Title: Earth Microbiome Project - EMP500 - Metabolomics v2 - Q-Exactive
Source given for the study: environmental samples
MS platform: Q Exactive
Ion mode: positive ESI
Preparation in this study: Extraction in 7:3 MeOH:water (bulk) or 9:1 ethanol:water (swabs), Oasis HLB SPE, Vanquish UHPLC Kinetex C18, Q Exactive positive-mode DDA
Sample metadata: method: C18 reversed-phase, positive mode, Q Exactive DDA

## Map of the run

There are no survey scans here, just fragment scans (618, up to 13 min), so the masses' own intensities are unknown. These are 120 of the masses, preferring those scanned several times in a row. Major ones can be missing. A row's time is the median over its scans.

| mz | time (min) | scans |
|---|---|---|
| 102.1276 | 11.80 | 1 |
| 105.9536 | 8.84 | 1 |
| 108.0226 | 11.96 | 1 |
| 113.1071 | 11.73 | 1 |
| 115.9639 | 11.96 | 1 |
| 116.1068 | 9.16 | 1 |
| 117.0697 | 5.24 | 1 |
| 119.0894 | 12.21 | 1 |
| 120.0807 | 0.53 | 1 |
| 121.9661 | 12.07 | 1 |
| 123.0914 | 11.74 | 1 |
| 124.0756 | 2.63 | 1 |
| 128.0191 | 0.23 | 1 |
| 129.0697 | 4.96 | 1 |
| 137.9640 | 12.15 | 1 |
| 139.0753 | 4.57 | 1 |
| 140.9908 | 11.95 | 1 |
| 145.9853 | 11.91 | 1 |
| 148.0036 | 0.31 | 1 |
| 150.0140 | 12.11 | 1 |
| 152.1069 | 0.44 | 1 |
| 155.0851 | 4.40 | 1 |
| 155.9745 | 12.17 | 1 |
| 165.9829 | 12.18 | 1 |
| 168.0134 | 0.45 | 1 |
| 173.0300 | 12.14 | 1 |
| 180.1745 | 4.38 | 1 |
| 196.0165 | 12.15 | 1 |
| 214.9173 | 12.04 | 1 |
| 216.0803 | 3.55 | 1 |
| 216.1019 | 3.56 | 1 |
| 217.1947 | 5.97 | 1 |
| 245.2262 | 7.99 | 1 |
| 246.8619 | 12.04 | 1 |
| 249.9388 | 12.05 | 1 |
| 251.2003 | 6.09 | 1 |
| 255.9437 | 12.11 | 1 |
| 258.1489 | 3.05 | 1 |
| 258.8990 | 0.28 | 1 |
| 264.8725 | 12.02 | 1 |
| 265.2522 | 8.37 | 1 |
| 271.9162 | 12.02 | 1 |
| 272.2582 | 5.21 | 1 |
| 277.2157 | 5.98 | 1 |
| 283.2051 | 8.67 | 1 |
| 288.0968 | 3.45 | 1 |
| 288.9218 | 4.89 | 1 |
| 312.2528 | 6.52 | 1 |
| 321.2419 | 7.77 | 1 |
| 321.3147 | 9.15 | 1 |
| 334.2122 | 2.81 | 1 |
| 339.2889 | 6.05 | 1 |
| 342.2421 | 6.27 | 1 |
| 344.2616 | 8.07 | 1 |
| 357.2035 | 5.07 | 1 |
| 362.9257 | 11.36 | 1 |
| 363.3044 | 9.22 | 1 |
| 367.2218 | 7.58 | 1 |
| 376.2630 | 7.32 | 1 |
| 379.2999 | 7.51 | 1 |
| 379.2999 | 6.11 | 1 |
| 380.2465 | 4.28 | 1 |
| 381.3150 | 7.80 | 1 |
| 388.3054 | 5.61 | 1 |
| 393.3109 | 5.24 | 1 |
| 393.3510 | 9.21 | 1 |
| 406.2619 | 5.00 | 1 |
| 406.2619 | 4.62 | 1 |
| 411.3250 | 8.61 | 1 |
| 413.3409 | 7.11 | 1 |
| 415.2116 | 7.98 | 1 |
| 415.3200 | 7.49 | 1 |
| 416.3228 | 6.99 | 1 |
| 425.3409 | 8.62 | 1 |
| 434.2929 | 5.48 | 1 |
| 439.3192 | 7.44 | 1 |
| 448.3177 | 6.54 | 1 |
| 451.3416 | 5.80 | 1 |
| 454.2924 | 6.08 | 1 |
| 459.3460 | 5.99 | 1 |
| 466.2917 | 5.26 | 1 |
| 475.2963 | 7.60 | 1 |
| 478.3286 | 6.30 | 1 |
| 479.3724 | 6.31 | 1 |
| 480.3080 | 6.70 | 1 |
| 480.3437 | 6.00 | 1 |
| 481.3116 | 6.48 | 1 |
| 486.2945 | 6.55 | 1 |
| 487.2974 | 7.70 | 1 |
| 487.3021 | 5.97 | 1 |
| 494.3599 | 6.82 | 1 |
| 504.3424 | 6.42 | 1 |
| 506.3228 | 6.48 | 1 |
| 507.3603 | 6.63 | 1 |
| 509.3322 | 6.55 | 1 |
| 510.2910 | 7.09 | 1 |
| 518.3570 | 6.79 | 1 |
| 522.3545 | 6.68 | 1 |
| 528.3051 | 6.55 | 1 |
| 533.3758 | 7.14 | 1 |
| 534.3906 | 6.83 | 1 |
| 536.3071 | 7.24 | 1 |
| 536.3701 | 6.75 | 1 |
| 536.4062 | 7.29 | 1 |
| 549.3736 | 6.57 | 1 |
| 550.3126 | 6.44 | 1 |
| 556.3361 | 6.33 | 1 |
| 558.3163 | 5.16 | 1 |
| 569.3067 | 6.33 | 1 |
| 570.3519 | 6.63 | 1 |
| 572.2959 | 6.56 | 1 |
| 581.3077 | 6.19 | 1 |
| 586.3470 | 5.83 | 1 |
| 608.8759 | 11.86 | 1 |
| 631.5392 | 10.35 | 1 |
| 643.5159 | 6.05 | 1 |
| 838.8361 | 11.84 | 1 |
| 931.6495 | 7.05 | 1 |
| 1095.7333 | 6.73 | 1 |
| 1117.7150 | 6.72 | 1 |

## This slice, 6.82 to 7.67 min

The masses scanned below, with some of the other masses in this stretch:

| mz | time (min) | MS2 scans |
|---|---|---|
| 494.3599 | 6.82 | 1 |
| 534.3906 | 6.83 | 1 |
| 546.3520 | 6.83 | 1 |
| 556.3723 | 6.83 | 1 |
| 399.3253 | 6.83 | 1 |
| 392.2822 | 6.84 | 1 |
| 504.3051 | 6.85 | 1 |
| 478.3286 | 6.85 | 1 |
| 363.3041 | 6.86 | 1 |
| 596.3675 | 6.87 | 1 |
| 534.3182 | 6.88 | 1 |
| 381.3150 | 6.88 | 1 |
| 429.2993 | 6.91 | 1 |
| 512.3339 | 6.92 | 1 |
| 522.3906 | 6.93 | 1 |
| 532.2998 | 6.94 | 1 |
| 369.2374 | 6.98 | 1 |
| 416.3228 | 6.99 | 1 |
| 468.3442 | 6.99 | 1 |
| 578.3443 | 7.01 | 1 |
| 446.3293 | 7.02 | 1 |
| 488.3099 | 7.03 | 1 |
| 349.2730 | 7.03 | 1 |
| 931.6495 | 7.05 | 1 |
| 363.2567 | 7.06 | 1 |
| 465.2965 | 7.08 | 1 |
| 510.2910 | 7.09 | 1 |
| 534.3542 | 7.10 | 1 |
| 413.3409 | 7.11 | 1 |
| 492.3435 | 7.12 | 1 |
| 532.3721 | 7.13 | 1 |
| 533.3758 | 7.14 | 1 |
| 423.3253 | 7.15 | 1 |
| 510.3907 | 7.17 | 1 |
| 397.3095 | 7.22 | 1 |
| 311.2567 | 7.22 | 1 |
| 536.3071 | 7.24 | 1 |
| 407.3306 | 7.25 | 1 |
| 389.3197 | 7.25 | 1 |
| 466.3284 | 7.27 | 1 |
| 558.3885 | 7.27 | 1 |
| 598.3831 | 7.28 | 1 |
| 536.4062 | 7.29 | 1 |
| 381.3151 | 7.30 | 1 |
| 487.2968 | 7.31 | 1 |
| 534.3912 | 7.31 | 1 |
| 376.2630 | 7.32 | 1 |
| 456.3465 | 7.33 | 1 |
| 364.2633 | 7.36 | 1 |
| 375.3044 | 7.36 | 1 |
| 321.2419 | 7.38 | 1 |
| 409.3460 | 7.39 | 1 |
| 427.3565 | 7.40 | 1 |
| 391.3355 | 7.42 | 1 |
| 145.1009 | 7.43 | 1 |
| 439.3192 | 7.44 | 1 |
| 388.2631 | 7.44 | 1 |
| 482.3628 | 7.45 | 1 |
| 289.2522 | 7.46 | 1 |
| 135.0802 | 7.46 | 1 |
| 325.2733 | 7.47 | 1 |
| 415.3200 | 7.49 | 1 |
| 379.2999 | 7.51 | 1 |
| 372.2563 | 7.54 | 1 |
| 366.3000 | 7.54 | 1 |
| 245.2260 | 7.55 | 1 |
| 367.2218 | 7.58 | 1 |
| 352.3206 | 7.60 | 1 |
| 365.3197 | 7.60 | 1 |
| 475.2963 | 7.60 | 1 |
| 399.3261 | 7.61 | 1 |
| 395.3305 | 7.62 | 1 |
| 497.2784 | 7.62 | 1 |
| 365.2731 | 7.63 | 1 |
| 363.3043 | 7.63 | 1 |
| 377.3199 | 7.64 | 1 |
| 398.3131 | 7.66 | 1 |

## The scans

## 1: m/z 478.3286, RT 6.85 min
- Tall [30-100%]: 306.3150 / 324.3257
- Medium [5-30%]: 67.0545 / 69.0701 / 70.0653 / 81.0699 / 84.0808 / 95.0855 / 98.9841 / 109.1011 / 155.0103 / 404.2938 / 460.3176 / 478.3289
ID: [M+H]+ of LPE O-19:2, C24H48NO6P.
Peak formulas, by exact mass:
- 67.0545 = C5H7+
- 69.0701 = C5H9+
- 70.0653 = C4H8N+
- 81.0699 = C6H9+
- 84.0808 = C5H10N+
- 95.0855 = C7H11+
- 98.9841 = H4O4P+
- 109.1011 = C8H13+
- 155.0103 = C3H8O5P+
- 306.3150 = C21H40N+
- 324.3257 = C21H42NO+
- 460.3176 = C24H47NO5P+ (H2O lost)
- 478.3289 = C24H49NO6P+ (precursor)

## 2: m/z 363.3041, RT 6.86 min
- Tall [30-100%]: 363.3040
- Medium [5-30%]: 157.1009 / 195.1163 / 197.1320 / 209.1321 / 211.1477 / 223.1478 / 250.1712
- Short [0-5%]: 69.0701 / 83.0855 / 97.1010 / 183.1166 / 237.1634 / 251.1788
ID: Composition C27H39+; not identified further.
Peak formulas, by exact mass:
- 69.0701 = C5H9+
- 83.0855 = C6H11+
- 97.1010 = C7H13+
- 157.1009 = C12H13+
- 183.1166 = C14H15+
- 195.1163 = C15H15+
- 197.1320 = C15H17+
- 209.1321 = C16H17+
- 211.1477 = C16H19+
- 223.1478 = C17H19+
- 237.1634 = C18H21+
- 250.1712 = C19H22+•
- 251.1788 = C19H23+
- 363.3040 = C27H39+ (precursor)

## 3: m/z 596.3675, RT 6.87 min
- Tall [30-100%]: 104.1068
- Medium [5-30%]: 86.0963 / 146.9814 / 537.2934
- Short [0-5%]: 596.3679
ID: Tentatively the lipid LPC 22:3 (C30H56NO7P, [M+Na]+).
Peak formulas, by exact mass:
- 86.0963 = C5H12N+
- 104.1068 = C5H14NO+
- 146.9814 = C2H5NaO4P+
- 537.2934 = C27H47NaO7P+ (C3H9N lost)
- 596.3679 = C30H56NNaO7P+ (precursor)

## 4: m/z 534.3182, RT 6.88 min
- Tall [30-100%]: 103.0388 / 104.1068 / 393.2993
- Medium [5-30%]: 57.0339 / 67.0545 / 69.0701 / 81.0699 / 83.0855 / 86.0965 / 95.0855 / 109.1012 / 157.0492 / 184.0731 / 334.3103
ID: Composition C31H45NNaO5+; not identified further. Another ion of the same compound would help confirm this.
Peak formulas, by exact mass:
- 57.0339 = C3H5O+
- 67.0545 = C5H7+
- 69.0701 = C5H9+
- 81.0699 = C6H9+
- 83.0855 = C6H11+
- 86.0965 = C5H12N+
- 95.0855 = C7H11+
- 103.0388 = C4H7O3+
- 104.1068 = C5H14NO+
- 109.1012 = C8H13+
- 157.0492 = C7H9O4+
- 334.3103 = C22H40NO+
- 393.2993 = C24H41O4+

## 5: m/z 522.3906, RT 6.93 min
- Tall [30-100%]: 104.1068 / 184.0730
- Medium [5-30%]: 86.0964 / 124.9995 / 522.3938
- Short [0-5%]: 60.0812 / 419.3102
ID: [M+H]+ of LPC O-19:1, C27H56NO6P.
Peak formulas, by exact mass:
- 60.0812 = C3H10N+
- 86.0964 = C5H12N+
- 104.1068 = C5H14NO+
- 124.9995 = C2H6O4P+
- 184.0730 = C5H15NO4P+
- 522.3938 = C27H57NO6P+ (precursor)

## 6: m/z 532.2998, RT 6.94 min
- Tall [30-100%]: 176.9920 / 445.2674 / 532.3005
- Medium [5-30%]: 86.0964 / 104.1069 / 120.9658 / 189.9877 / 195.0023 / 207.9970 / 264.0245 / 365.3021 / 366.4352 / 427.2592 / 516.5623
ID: Tentatively the lipid LPS O-18:1 (C24H48NO8P, [M+Na]+).
Peak formulas, by exact mass:
- 86.0964 = C5H12N+
- 104.1069 = C5H14NO+
- 176.9920 = C3H7NaO5P+
- 189.9877 = C3H6NNaO5P+
- 195.0023 = C3H9NaO6P+
- 207.9970 = C3H8NNaO6P+
- 264.0245 = C6H12NNaO7P+
- 365.3021 = C21H42NaO3+
- 427.2592 = C23H40O5P+
- 445.2674 = C21H43NaO6P+ (C3H5NO2 lost)
- 532.3005 = C24H48NNaO8P+ (precursor)

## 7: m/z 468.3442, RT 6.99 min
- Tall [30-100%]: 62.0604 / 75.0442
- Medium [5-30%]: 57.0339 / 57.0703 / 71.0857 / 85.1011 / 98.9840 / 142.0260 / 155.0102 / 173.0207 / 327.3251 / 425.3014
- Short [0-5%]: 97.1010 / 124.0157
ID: Composition C23H51NO6P+; not identified further. May be an in-source fragment.
Peak formulas, by exact mass:
- 57.0339 = C3H5O+
- 57.0703 = C4H9+
- 62.0604 = C2H8NO+
- 71.0857 = C5H11+
- 75.0442 = C3H7O2+
- 85.1011 = C6H13+
- 98.9840 = H4O4P+
- 124.0157 = C2H7NO3P+
- 142.0260 = C2H9NO4P+
- 155.0102 = C3H8O5P+
- 173.0207 = C3H10O6P+
- 327.3251 = C21H43O2+
- 425.3014 = C21H46O6P+ (C2H5N lost)

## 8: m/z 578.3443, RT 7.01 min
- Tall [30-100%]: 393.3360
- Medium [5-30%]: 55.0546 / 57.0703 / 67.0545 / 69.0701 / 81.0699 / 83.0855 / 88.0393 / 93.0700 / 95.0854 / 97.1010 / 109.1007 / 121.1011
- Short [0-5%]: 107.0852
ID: Composition C28H53NO9P+; not identified further. Likely class: Glycerophospholipids.
Peak formulas, by exact mass:
- 55.0546 = C4H7+
- 57.0703 = C4H9+
- 67.0545 = C5H7+
- 69.0701 = C5H9+
- 81.0699 = C6H9+
- 83.0855 = C6H11+
- 88.0393 = C3H6NO2+
- 93.0700 = C7H9+
- 95.0854 = C7H11+
- 97.1010 = C7H13+
- 107.0852 = C8H11+
- 109.1007 = C8H13+
- 121.1011 = C9H13+
- 393.3360 = C25H45O3+

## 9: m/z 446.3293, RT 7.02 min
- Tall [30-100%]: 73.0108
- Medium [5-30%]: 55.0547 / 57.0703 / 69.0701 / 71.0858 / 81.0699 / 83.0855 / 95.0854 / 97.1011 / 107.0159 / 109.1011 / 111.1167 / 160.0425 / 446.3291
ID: Composition C24H48NO4S+; not identified further.
Peak formulas, by exact mass:
- 55.0547 = C4H7+
- 57.0703 = C4H9+
- 69.0701 = C5H9+
- 71.0858 = C5H11+
- 73.0108 = C3H5S+
- 81.0699 = C6H9+
- 83.0855 = C6H11+
- 95.0854 = C7H11+
- 97.1011 = C7H13+
- 107.0159 = C3H7O2S+
- 109.1011 = C8H13+
- 111.1167 = C8H15+
- 160.0425 = C6H10NO2S+
- 446.3291 = C24H48NO4S+ (precursor)

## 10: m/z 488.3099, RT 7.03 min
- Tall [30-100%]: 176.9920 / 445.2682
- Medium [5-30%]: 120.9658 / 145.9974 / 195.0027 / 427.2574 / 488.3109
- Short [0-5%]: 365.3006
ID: Probably LPE O-18:1, C23H48NO6P, as [M+Na]+.
Peak formulas, by exact mass:
- 145.9974 = C2H6NNaO3P+
- 176.9920 = C3H7NaO5P+
- 195.0027 = C3H9NaO6P+
- 427.2574 = C21H41NaO5P+ (C2H7NO lost)
- 445.2682 = C21H43NaO6P+ (C2H5N lost)
- 488.3109 = C23H48NNaO6P+ (precursor)

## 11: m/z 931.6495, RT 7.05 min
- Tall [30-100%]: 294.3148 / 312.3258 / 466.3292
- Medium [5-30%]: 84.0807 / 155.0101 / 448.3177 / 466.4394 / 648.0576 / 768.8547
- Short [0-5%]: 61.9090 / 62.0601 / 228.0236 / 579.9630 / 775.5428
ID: Appears at about the same time as scan 10, and the two masses fit one molecule, C23H48NO6P, as [M+Na]+ there and [2M+H]+ here. So this ion is probably C46H97N2O12P2+.
Peak formulas, by exact mass:
- 84.0807 = C5H10N+
- 155.0101 = C3H8O5P+
- 294.3148 = C20H40N+
- 312.3258 = C20H42NO+
- 448.3177 = C23H47NO5P+
- 466.3292 = C23H49NO6P+
- 466.4394 = C33H56N+

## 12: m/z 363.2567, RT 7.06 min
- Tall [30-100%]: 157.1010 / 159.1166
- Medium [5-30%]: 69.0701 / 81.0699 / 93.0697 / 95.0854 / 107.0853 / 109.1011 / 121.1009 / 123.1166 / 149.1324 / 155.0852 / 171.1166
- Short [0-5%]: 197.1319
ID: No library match. Ranked ion formulas (unconfirmed): C20H35N4S+, score 0.16. Low-mass fragments fit 171.1166 C13H15+, 159.1166 C12H15+, 157.1010 C12H13+, 155.0852 C12H11+, 149.1324 C11H17+, 123.1166 C9H15+, 121.1009 C9H13+, 109.1011 C8H13+, 107.0853 C8H11+, 95.0854 C7H11+, 93.0697 C7H9+, 81.0699 C6H9+, 69.0701 C5H9+.

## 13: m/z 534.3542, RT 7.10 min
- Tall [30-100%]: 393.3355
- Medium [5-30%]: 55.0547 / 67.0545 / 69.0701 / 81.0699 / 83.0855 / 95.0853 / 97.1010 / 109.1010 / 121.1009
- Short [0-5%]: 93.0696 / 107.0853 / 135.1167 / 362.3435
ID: Level 3: LPE 22:2 | C27H52NO7P | [M+H]+. The chain is known only by its carbons and double bonds.
Peak formulas, by exact mass:
- 55.0547 = C4H7+
- 67.0545 = C5H7+
- 69.0701 = C5H9+
- 81.0699 = C6H9+
- 83.0855 = C6H11+
- 93.0696 = C7H9+
- 95.0853 = C7H11+
- 97.1010 = C7H13+
- 107.0853 = C8H11+
- 109.1010 = C8H13+
- 121.1009 = C9H13+
- 135.1167 = C10H15+
- 393.3355 = C25H45O3+

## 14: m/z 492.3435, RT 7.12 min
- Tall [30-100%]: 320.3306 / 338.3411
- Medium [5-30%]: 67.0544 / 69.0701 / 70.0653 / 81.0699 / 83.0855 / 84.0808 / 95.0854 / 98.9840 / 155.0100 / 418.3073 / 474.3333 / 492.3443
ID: [M+H]+ of LPE O-20:2, C25H50NO6P.
Peak formulas, by exact mass:
- 67.0544 = C5H7+
- 69.0701 = C5H9+
- 70.0653 = C4H8N+
- 81.0699 = C6H9+
- 83.0855 = C6H11+
- 84.0808 = C5H10N+
- 95.0854 = C7H11+
- 98.9840 = H4O4P+
- 155.0100 = C3H8O5P+
- 320.3306 = C22H42N+
- 338.3411 = C22H44NO+
- 418.3073 = C22H45NO4P+ (C3H6O2 lost)
- 474.3333 = C25H49NO5P+ (H2O lost)
- 492.3443 = C25H51NO6P+ (precursor)

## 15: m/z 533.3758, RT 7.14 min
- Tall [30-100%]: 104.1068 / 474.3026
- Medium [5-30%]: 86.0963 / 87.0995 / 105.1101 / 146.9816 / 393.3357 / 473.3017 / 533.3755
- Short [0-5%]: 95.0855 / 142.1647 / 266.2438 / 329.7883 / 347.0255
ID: Probably LPC O-18:0, C26H56NO6P, as [M+Na]+. What was isolated is the M+1 isotope of that ion.

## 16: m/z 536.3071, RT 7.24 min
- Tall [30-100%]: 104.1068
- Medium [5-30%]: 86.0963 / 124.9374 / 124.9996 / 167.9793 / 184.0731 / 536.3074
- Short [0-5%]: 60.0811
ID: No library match. No confident formula. Low-mass fragments fit 104.1068 C5H14NO+, 86.0963 C5H12N+. Commonly read as 104.1068 (choline), though other structures fit.

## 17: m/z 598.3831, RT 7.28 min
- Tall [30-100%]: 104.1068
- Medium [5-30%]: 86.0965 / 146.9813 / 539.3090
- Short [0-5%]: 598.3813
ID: Probably PC O-22:2, C30H58NO7P, as [M+Na]+.
Peak formulas, by exact mass:
- 86.0965 = C5H12N+
- 104.1068 = C5H14NO+
- 146.9813 = C2H5NaO4P+
- 539.3090 = C27H49NaO7P+ (C3H9N lost)
- 598.3813 = C30H58NNaO7P+ (precursor)

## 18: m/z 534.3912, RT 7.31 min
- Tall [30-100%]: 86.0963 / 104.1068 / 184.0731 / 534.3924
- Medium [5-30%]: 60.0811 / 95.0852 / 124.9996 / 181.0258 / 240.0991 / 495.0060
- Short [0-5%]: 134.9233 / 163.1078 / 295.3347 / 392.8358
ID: Composition C28H57NO6P+; not identified further. Likely class: Glycerophospholipids.
Peak formulas, by exact mass:
- 60.0811 = C3H10N+
- 86.0963 = C5H12N+
- 95.0852 = C7H11+
- 104.1068 = C5H14NO+
- 124.9996 = C2H6O4P+
- 181.0258 = C5H10O5P+
- 184.0731 = C5H15NO4P+
- 240.0991 = C8H19NO5P+
- 295.3347 = C21H43+
- 534.3924 = C28H57NO6P+ (precursor)

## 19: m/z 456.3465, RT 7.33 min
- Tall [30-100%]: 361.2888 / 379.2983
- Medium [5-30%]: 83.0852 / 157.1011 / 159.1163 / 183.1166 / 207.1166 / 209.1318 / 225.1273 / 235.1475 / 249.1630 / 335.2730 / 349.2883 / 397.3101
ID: Ion formula probably C29H46NO3+. Another ion of the same compound would help confirm this.
Peak formulas, by exact mass:
- 83.0852 = C6H11+
- 157.1011 = C12H13+
- 159.1163 = C12H15+
- 183.1166 = C14H15+
- 207.1166 = C16H15+
- 209.1318 = C16H17+
- 225.1273 = C16H17O+
- 235.1475 = C18H19+
- 249.1630 = C19H21+
- 335.2730 = C25H35+
- 349.2883 = C26H37+
- 361.2888 = C27H37+
- 379.2983 = C27H39O+ (C2H7NO2 lost)
- 397.3101 = C27H41O2+ (C2H5NO lost)

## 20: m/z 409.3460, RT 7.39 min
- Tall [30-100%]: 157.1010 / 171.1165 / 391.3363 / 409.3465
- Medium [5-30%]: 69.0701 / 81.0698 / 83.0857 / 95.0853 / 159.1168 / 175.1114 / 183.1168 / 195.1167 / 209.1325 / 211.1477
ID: Composition C29H45O+; not identified further. Likely class: Steroids and steroid derivatives.
Peak formulas, by exact mass:
- 69.0701 = C5H9+
- 81.0698 = C6H9+
- 83.0857 = C6H11+
- 95.0853 = C7H11+
- 157.1010 = C12H13+
- 159.1168 = C12H15+
- 171.1165 = C13H15+
- 175.1114 = C12H15O+
- 183.1168 = C14H15+
- 195.1167 = C15H15+
- 209.1325 = C16H17+
- 211.1477 = C16H19+
- 391.3363 = C29H43+ (H2O lost)
- 409.3465 = C29H45O+ (precursor)

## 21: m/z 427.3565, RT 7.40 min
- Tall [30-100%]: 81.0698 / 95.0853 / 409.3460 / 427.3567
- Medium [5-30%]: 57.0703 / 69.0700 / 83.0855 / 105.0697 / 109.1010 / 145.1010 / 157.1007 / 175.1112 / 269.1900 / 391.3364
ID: Composition C29H47O2+; not identified further.
Peak formulas, by exact mass:
- 57.0703 = C4H9+
- 69.0700 = C5H9+
- 81.0698 = C6H9+
- 83.0855 = C6H11+
- 95.0853 = C7H11+
- 105.0697 = C8H9+
- 109.1010 = C8H13+
- 145.1010 = C11H13+
- 157.1007 = C12H13+
- 175.1112 = C12H15O+
- 269.1900 = C19H25O+
- 391.3364 = C29H43+ (2 H2O lost)
- 409.3460 = C29H45O+ (H2O lost)
- 427.3567 = C29H47O2+ (precursor)

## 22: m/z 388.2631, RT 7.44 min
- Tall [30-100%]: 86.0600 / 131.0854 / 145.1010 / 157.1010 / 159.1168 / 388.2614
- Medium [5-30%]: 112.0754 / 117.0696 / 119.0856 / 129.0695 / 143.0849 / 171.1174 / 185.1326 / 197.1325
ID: Composition C27H34NO+; not identified further.
Peak formulas, by exact mass:
- 86.0600 = C4H8NO+
- 112.0754 = C6H10NO+
- 117.0696 = C9H9+
- 119.0856 = C9H11+
- 129.0695 = C10H9+
- 131.0854 = C10H11+
- 143.0849 = C11H11+
- 145.1010 = C11H13+
- 157.1010 = C12H13+
- 159.1168 = C12H15+
- 171.1174 = C13H15+
- 185.1326 = C14H17+
- 197.1325 = C15H17+
- 388.2614 = C27H34NO+ (precursor)

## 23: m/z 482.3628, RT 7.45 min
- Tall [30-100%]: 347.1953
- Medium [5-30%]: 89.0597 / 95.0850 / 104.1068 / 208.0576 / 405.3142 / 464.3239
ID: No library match. No confident formula. Low-mass fragments fit 104.1068 C5H14NO+, 95.0850 C7H11+, 89.0597 C4H9O2+. Commonly read as 104.1068 (choline), 89.0597 (polyethylene glycol unit), though other structures fit.

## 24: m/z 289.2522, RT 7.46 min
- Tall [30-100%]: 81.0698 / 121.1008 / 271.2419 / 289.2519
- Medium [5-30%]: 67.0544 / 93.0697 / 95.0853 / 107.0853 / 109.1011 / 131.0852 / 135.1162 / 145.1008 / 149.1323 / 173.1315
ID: Composition C20H33O+; not identified further. Likely class: Fatty Acyls.
Peak formulas, by exact mass:
- 67.0544 = C5H7+
- 81.0698 = C6H9+
- 93.0697 = C7H9+
- 95.0853 = C7H11+
- 107.0853 = C8H11+
- 109.1011 = C8H13+
- 121.1008 = C9H13+
- 131.0852 = C10H11+
- 135.1162 = C10H15+
- 145.1008 = C11H13+
- 149.1323 = C11H17+
- 173.1315 = C13H17+
- 271.2419 = C20H31+ (H2O lost)
- 289.2519 = C20H33O+ (precursor)

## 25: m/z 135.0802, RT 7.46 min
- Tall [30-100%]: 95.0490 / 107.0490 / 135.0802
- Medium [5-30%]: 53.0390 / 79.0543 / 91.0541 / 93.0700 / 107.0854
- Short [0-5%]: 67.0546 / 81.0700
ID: Composition C9H11O+; not identified further. Likely class: Phenol ethers.
Peak formulas, by exact mass:
- 53.0390 = C4H5+ (C5H6O lost)
- 67.0546 = C5H7+ (C4H4O lost)
- 79.0543 = C6H7+ (C3H4O lost)
- 91.0541 = C7H7+ (C2H4O lost)
- 93.0700 = C7H9+ (C2H2O lost)
- 95.0490 = C6H7O+ (C3H4 lost)
- 107.0490 = C7H7O+ (C2H4 lost)
- 107.0854 = C8H11+ (CO lost)
- 135.0802 = C9H11O+ (precursor)

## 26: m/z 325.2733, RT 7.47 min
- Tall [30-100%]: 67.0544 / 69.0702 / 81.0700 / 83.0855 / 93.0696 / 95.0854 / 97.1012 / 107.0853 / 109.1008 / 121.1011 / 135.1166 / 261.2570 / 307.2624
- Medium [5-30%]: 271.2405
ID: Composition C20H37O3+; not identified further.
Peak formulas, by exact mass:
- 67.0544 = C5H7+
- 69.0702 = C5H9+
- 81.0700 = C6H9+
- 83.0855 = C6H11+
- 93.0696 = C7H9+
- 95.0854 = C7H11+
- 97.1012 = C7H13+
- 107.0853 = C8H11+
- 109.1008 = C8H13+
- 121.1011 = C9H13+
- 135.1166 = C10H15+
- 261.2570 = C19H33+ (CH2O2 + H2O lost)
- 307.2624 = C20H35O2+ (H2O lost)

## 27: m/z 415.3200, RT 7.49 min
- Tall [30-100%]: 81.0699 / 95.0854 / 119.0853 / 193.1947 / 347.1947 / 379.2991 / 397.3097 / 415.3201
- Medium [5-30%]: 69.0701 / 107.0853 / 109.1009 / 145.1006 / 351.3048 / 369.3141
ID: Composition C27H43O3+; not identified further.
Peak formulas, by exact mass:
- 69.0701 = C5H9+
- 81.0699 = C6H9+
- 95.0854 = C7H11+
- 107.0853 = C8H11+
- 109.1009 = C8H13+
- 119.0853 = C9H11+
- 145.1006 = C11H13+
- 193.1947 = C14H25+
- 351.3048 = C26H39+ (CH2O2 + H2O lost)
- 369.3141 = C26H41O+ (CH2O2 lost)
- 379.2991 = C27H39O+ (2 H2O lost)
- 397.3097 = C27H41O2+ (H2O lost)
- 415.3201 = C27H43O3+ (precursor)

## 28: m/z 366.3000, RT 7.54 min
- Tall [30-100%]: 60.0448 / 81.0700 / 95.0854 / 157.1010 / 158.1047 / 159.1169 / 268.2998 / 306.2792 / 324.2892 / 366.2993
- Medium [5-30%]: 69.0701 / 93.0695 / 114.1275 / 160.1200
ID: Composition C22H40NO3+; not identified further.
Peak formulas, by exact mass:
- 60.0448 = C2H6NO+
- 69.0701 = C5H9+
- 81.0700 = C6H9+
- 93.0695 = C7H9+
- 95.0854 = C7H11+
- 114.1275 = C7H16N+
- 157.1010 = C12H13+
- 159.1169 = C12H15+
- 268.2998 = C18H38N+ (C4H2O3 lost)
- 306.2792 = C20H36NO+ (C2H4O2 lost)
- 324.2892 = C20H38NO2+ (C2H2O lost)
- 366.2993 = C22H40NO3+ (precursor)

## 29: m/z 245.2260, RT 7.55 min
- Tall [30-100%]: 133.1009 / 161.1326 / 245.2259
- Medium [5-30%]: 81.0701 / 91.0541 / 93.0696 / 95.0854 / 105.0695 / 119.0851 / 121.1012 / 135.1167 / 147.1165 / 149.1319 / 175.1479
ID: Composition C18H29+; not identified further.
Peak formulas, by exact mass:
- 81.0701 = C6H9+
- 91.0541 = C7H7+
- 93.0696 = C7H9+
- 95.0854 = C7H11+
- 105.0695 = C8H9+
- 119.0851 = C9H11+
- 121.1012 = C9H13+
- 133.1009 = C10H13+
- 135.1167 = C10H15+
- 147.1165 = C11H15+ (C7H14 lost)
- 149.1319 = C11H17+ (C7H12 lost)
- 161.1326 = C12H17+ (C6H12 lost)
- 175.1479 = C13H19+ (C5H10 lost)
- 245.2259 = C18H29+ (precursor)

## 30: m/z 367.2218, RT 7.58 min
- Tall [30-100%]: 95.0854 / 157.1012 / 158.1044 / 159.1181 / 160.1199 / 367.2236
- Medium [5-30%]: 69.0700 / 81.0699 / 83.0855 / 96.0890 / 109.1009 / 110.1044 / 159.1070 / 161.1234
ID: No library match. No confident formula. Low-mass fragments fit 157.1012 C12H13+, 109.1009 C8H13+, 95.0854 C7H11+, 83.0855 C6H11+, 81.0699 C6H9+, 69.0700 C5H9+.

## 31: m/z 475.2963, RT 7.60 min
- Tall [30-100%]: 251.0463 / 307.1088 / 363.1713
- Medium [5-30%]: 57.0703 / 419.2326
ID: [M+H]+ of C28H43O4P; best candidate, uncertain: bis(2,4-ditert-butylphenyl) hydrogen phosphate, CC(C)(C)c1ccc(OP(=O)(O)Oc2ccc(C(C)(C)C)cc2C(C)(C)C)c(C(C)(C)C)c1. Likely class: Organic phosphoric acids and derivatives.
Peak formulas, by exact mass:
- 57.0703 = C4H9+
- 251.0463 = C12H12O4P+
- 307.1088 = C16H20O4P+
- 363.1713 = C20H28O4P+
Ranked candidates for C28H43O4P [M+H]+:
- 59% bis(2,4-ditert-butylphenyl) hydrogen phosphate, CC(C)(C)c1ccc(OP(=O)(O)Oc2ccc(C(C)(C)C)cc2C(C)(C)C)c(C(C)(C)C)c1
- 41% not listed

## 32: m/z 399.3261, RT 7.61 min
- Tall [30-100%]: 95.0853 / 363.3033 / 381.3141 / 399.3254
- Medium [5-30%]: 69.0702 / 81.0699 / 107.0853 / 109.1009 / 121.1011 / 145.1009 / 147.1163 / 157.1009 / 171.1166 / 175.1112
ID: Ion formula probably C27H43O2+. Likely class: Steroids and steroid derivatives.
Peak formulas, by exact mass:
- 69.0702 = C5H9+
- 81.0699 = C6H9+
- 95.0853 = C7H11+
- 107.0853 = C8H11+
- 109.1009 = C8H13+
- 121.1011 = C9H13+
- 145.1009 = C11H13+
- 147.1163 = C11H15+
- 157.1009 = C12H13+
- 171.1166 = C13H15+
- 175.1112 = C12H15O+
- 363.3033 = C27H39+ (2 H2O lost)
- 381.3141 = C27H41O+ (H2O lost)
- 399.3254 = C27H43O2+ (precursor)
Ranked candidates for C27H44O3 [M+H-H2O]+:
- 5% Calcitriol, C=C1C(=CC=C2CCCC3(C)C2CCC3C(C)CCCC(C)(C)O)CC(O)CC1O
- 3% DHCEO, CC(C)CCCC(C)C1CCC2C3=CC(=O)C4(O)CC(O)CCC4(C)C3CCC21C
- 3% CC(C)CCCC(C)C1CCC2C3C(=O)C4OC45CC(O)CCC5(C)C3CCC12C
- 89% not listed

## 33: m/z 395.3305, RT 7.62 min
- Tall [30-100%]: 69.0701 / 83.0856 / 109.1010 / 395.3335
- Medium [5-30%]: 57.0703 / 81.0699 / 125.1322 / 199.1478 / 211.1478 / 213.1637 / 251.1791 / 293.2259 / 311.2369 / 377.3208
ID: Composition C28H43O+; not identified further. Likely class: Steroids and steroid derivatives.
Peak formulas, by exact mass:
- 57.0703 = C4H9+
- 69.0701 = C5H9+
- 81.0699 = C6H9+
- 83.0856 = C6H11+
- 109.1010 = C8H13+
- 125.1322 = C9H17+
- 199.1478 = C15H19+
- 211.1478 = C16H19+
- 213.1637 = C16H21+
- 251.1791 = C19H23+
- 293.2259 = C22H29+
- 311.2369 = C22H31O+ (C6H12 lost)
- 377.3208 = C28H41+ (H2O lost)
- 395.3335 = C28H43O+ (precursor)

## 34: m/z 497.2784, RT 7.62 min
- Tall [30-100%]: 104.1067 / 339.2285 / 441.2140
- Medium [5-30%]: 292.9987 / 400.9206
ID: Comes out with scan 31, and together they fit one molecule, C28H43O4P, as [M+H]+ there and [M+Na]+ here. From this scan alone: Ion formula probably C24H41N4O5S+. A better scan would help confirm this.

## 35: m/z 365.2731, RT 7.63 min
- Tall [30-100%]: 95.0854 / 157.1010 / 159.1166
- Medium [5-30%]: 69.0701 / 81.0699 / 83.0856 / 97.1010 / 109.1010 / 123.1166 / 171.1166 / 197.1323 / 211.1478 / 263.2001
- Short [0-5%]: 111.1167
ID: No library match. No confident formula. Low-mass fragments fit 159.1166 C12H15+, 157.1010 C12H13+, 123.1166 C9H15+, 109.1010 C8H13+, 97.1010 C7H13+, 95.0854 C7H11+, 83.0856 C6H11+, 81.0699 C6H9+, 69.0701 C5H9+.

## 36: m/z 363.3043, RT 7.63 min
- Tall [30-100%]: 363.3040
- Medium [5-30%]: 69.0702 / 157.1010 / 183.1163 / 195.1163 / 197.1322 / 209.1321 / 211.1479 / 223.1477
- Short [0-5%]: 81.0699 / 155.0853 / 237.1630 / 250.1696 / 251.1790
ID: Composition C27H39+; not identified further.
Peak formulas, by exact mass:
- 69.0702 = C5H9+
- 81.0699 = C6H9+
- 155.0853 = C12H11+
- 157.1010 = C12H13+
- 183.1163 = C14H15+
- 195.1163 = C15H15+
- 197.1322 = C15H17+
- 209.1321 = C16H17+
- 211.1479 = C16H19+
- 223.1477 = C17H19+
- 237.1630 = C18H21+
- 251.1790 = C19H23+
- 363.3040 = C27H39+ (precursor)

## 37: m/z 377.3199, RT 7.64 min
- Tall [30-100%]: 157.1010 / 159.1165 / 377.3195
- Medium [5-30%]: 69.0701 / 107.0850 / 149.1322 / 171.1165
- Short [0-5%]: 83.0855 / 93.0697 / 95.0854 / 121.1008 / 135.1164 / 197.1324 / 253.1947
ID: Composition C28H41+; not identified further.
Peak formulas, by exact mass:
- 69.0701 = C5H9+
- 83.0855 = C6H11+
- 93.0697 = C7H9+
- 95.0854 = C7H11+
- 107.0850 = C8H11+
- 121.1008 = C9H13+
- 135.1164 = C10H15+
- 149.1322 = C11H17+
- 157.1010 = C12H13+
- 159.1165 = C12H15+
- 171.1165 = C13H15+
- 197.1324 = C15H17+
- 253.1947 = C19H25+
- 377.3195 = C28H41+ (precursor)
Ranked candidates for C28H44O2 [M+H-2H2O]+:
- 6% CC1=C(C=CC2=CCCC3(C)C2CCC3C(C)C=CC(C)C(C)C)CC(O)CC1O
- 5% CC(C)C(C)C=CC(C)C1CCC2C3=C(CCC21C)C1(C)CCC(O)CC1(O)C=C3 (in silico)
- 89% not listed

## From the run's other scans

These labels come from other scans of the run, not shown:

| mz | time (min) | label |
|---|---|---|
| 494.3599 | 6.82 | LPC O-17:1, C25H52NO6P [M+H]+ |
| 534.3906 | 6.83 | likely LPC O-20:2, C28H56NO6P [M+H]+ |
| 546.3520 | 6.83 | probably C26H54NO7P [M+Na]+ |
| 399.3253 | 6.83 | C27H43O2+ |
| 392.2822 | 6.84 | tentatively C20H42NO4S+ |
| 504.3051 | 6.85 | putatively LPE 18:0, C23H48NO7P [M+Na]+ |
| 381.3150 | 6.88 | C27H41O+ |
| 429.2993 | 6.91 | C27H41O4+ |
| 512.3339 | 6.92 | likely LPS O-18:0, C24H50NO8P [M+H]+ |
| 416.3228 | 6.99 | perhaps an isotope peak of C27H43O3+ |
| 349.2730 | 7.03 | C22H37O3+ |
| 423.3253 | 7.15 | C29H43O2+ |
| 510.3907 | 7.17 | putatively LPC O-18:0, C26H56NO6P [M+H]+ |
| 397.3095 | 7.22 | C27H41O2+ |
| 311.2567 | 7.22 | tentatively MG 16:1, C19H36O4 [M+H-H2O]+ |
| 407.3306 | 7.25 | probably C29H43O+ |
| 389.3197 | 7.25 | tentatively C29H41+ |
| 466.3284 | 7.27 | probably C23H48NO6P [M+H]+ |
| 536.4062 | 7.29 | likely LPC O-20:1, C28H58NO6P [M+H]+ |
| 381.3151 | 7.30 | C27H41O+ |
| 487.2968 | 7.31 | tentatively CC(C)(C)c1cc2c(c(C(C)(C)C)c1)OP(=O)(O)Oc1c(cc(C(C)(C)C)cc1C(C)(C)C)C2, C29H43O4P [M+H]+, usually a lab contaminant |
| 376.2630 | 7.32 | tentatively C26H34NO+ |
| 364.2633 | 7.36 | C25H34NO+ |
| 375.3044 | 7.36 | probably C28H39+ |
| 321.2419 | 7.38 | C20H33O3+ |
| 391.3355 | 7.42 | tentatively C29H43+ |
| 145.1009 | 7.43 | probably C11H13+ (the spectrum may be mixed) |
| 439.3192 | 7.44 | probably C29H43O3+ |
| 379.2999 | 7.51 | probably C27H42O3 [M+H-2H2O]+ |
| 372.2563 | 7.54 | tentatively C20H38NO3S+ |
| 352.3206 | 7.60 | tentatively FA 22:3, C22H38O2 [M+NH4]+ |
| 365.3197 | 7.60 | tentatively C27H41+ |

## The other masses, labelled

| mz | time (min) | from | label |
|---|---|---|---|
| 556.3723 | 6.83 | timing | probably [M+Na]+ of the molecule that gives 534.3906 (likely LPC O-20:2) |
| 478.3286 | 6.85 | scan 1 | LPE O-19:2, C24H48NO6P [M+H]+ |
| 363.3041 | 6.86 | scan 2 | C27H39+ |
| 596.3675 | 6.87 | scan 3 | tentatively LPC 22:3, C30H56NO7P [M+Na]+ |
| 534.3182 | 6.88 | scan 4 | probably C31H45NNaO5+ |
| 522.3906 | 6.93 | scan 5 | LPC O-19:1, C27H56NO6P [M+H]+ |
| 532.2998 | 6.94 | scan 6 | tentatively LPS O-18:1, C24H48NO8P [M+Na]+ |
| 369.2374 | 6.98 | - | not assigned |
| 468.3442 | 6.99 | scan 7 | C23H51NO6P+ |
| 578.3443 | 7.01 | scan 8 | C28H53NO9P+ |
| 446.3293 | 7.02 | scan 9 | C24H48NO4S+ |
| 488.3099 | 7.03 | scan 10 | likely LPE O-18:1, C23H48NO6P [M+Na]+ |
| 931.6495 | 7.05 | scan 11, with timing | probably [2M+H]+ of the molecule that gives 488.3099 (likely LPE O-18:1) |
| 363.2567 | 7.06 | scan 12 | not assigned |
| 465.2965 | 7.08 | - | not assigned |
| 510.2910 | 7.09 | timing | probably [M+2Na-H]+ of the molecule that gives 488.3099 (likely LPE O-18:1) |
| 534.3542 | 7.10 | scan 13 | LPE 22:2, C27H52NO7P [M+H]+ |
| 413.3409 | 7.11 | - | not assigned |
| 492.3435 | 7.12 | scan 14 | LPE O-20:2, C25H50NO6P [M+H]+ |
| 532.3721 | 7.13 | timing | probably [M+Na]+ of the molecule that gives 510.3907 (putatively LPC O-18:0) |
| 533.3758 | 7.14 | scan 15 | perhaps an isotope peak of C26H56NNaO6P+ |
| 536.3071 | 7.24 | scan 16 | not assigned |
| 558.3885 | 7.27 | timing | probably [M+Na]+ of the molecule that gives 536.4062 (likely LPC O-20:1) |
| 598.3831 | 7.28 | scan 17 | likely PC O-22:2, C30H58NO7P [M+Na]+ |
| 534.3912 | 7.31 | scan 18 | C28H57NO6P+ |
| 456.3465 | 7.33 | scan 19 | tentatively C29H46NO3+ |
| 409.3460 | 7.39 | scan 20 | C29H45O+ |
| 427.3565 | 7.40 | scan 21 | C29H47O2+ |
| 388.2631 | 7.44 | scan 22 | C27H34NO+ |
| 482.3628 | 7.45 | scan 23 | not assigned |
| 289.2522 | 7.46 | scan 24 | C20H33O+ |
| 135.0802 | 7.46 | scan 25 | C9H11O+ |
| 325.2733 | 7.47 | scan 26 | C20H37O3+ |
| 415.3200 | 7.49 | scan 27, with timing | probably [M+H]+ of the molecule that gives 379.2999 (C27H42O3) |
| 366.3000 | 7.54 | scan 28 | C22H40NO3+ |
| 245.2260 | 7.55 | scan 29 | C18H29+ |
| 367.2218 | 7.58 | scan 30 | not assigned |
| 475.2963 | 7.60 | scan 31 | tentatively bis(2,4-ditert-butylphenyl) hydrogen phosphate, C28H43O4P [M+H]+, usually a lab contaminant |
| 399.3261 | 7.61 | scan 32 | tentatively C27H43O2+ |
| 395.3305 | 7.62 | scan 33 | C28H43O+ |
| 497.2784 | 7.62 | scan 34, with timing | tentatively C24H41N4O5S+, though it may just be [M+Na]+ of the molecule that gives 475.2963 (C28H43O4P), usually a lab contaminant |
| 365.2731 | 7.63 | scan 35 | not assigned |
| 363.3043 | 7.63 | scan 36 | C27H39+ |
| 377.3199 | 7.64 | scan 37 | C28H41+ |
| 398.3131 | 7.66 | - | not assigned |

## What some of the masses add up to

- At 6.83 min, 2 masses probably come from one molecule, likely LPC O-20:2 (C28H56NO6P): 534.3906 [M+H]+ and 556.3723 [M+Na]+.
- At 7.03 min, 3 masses probably come from one molecule, likely LPE O-18:1 (C23H48NO6P): 488.3099 [M+Na]+, 510.2910 [M+2Na-H]+ and 931.6495 [2M+H]+.
- At 7.17 min, 2 masses probably come from one molecule, putatively LPC O-18:0 (C26H56NO6P): 510.3907 [M+H]+ and 532.3721 [M+Na]+.
- At 7.29 min, 2 masses probably come from one molecule, likely LPC O-20:1 (C28H58NO6P): 536.4062 [M+H]+ and 558.3885 [M+Na]+.
- At 7.51 min, 2 masses probably come from one molecule, C27H42O3: 379.2999 [M+H-2H2O]+ and 415.3200 [M+H]+.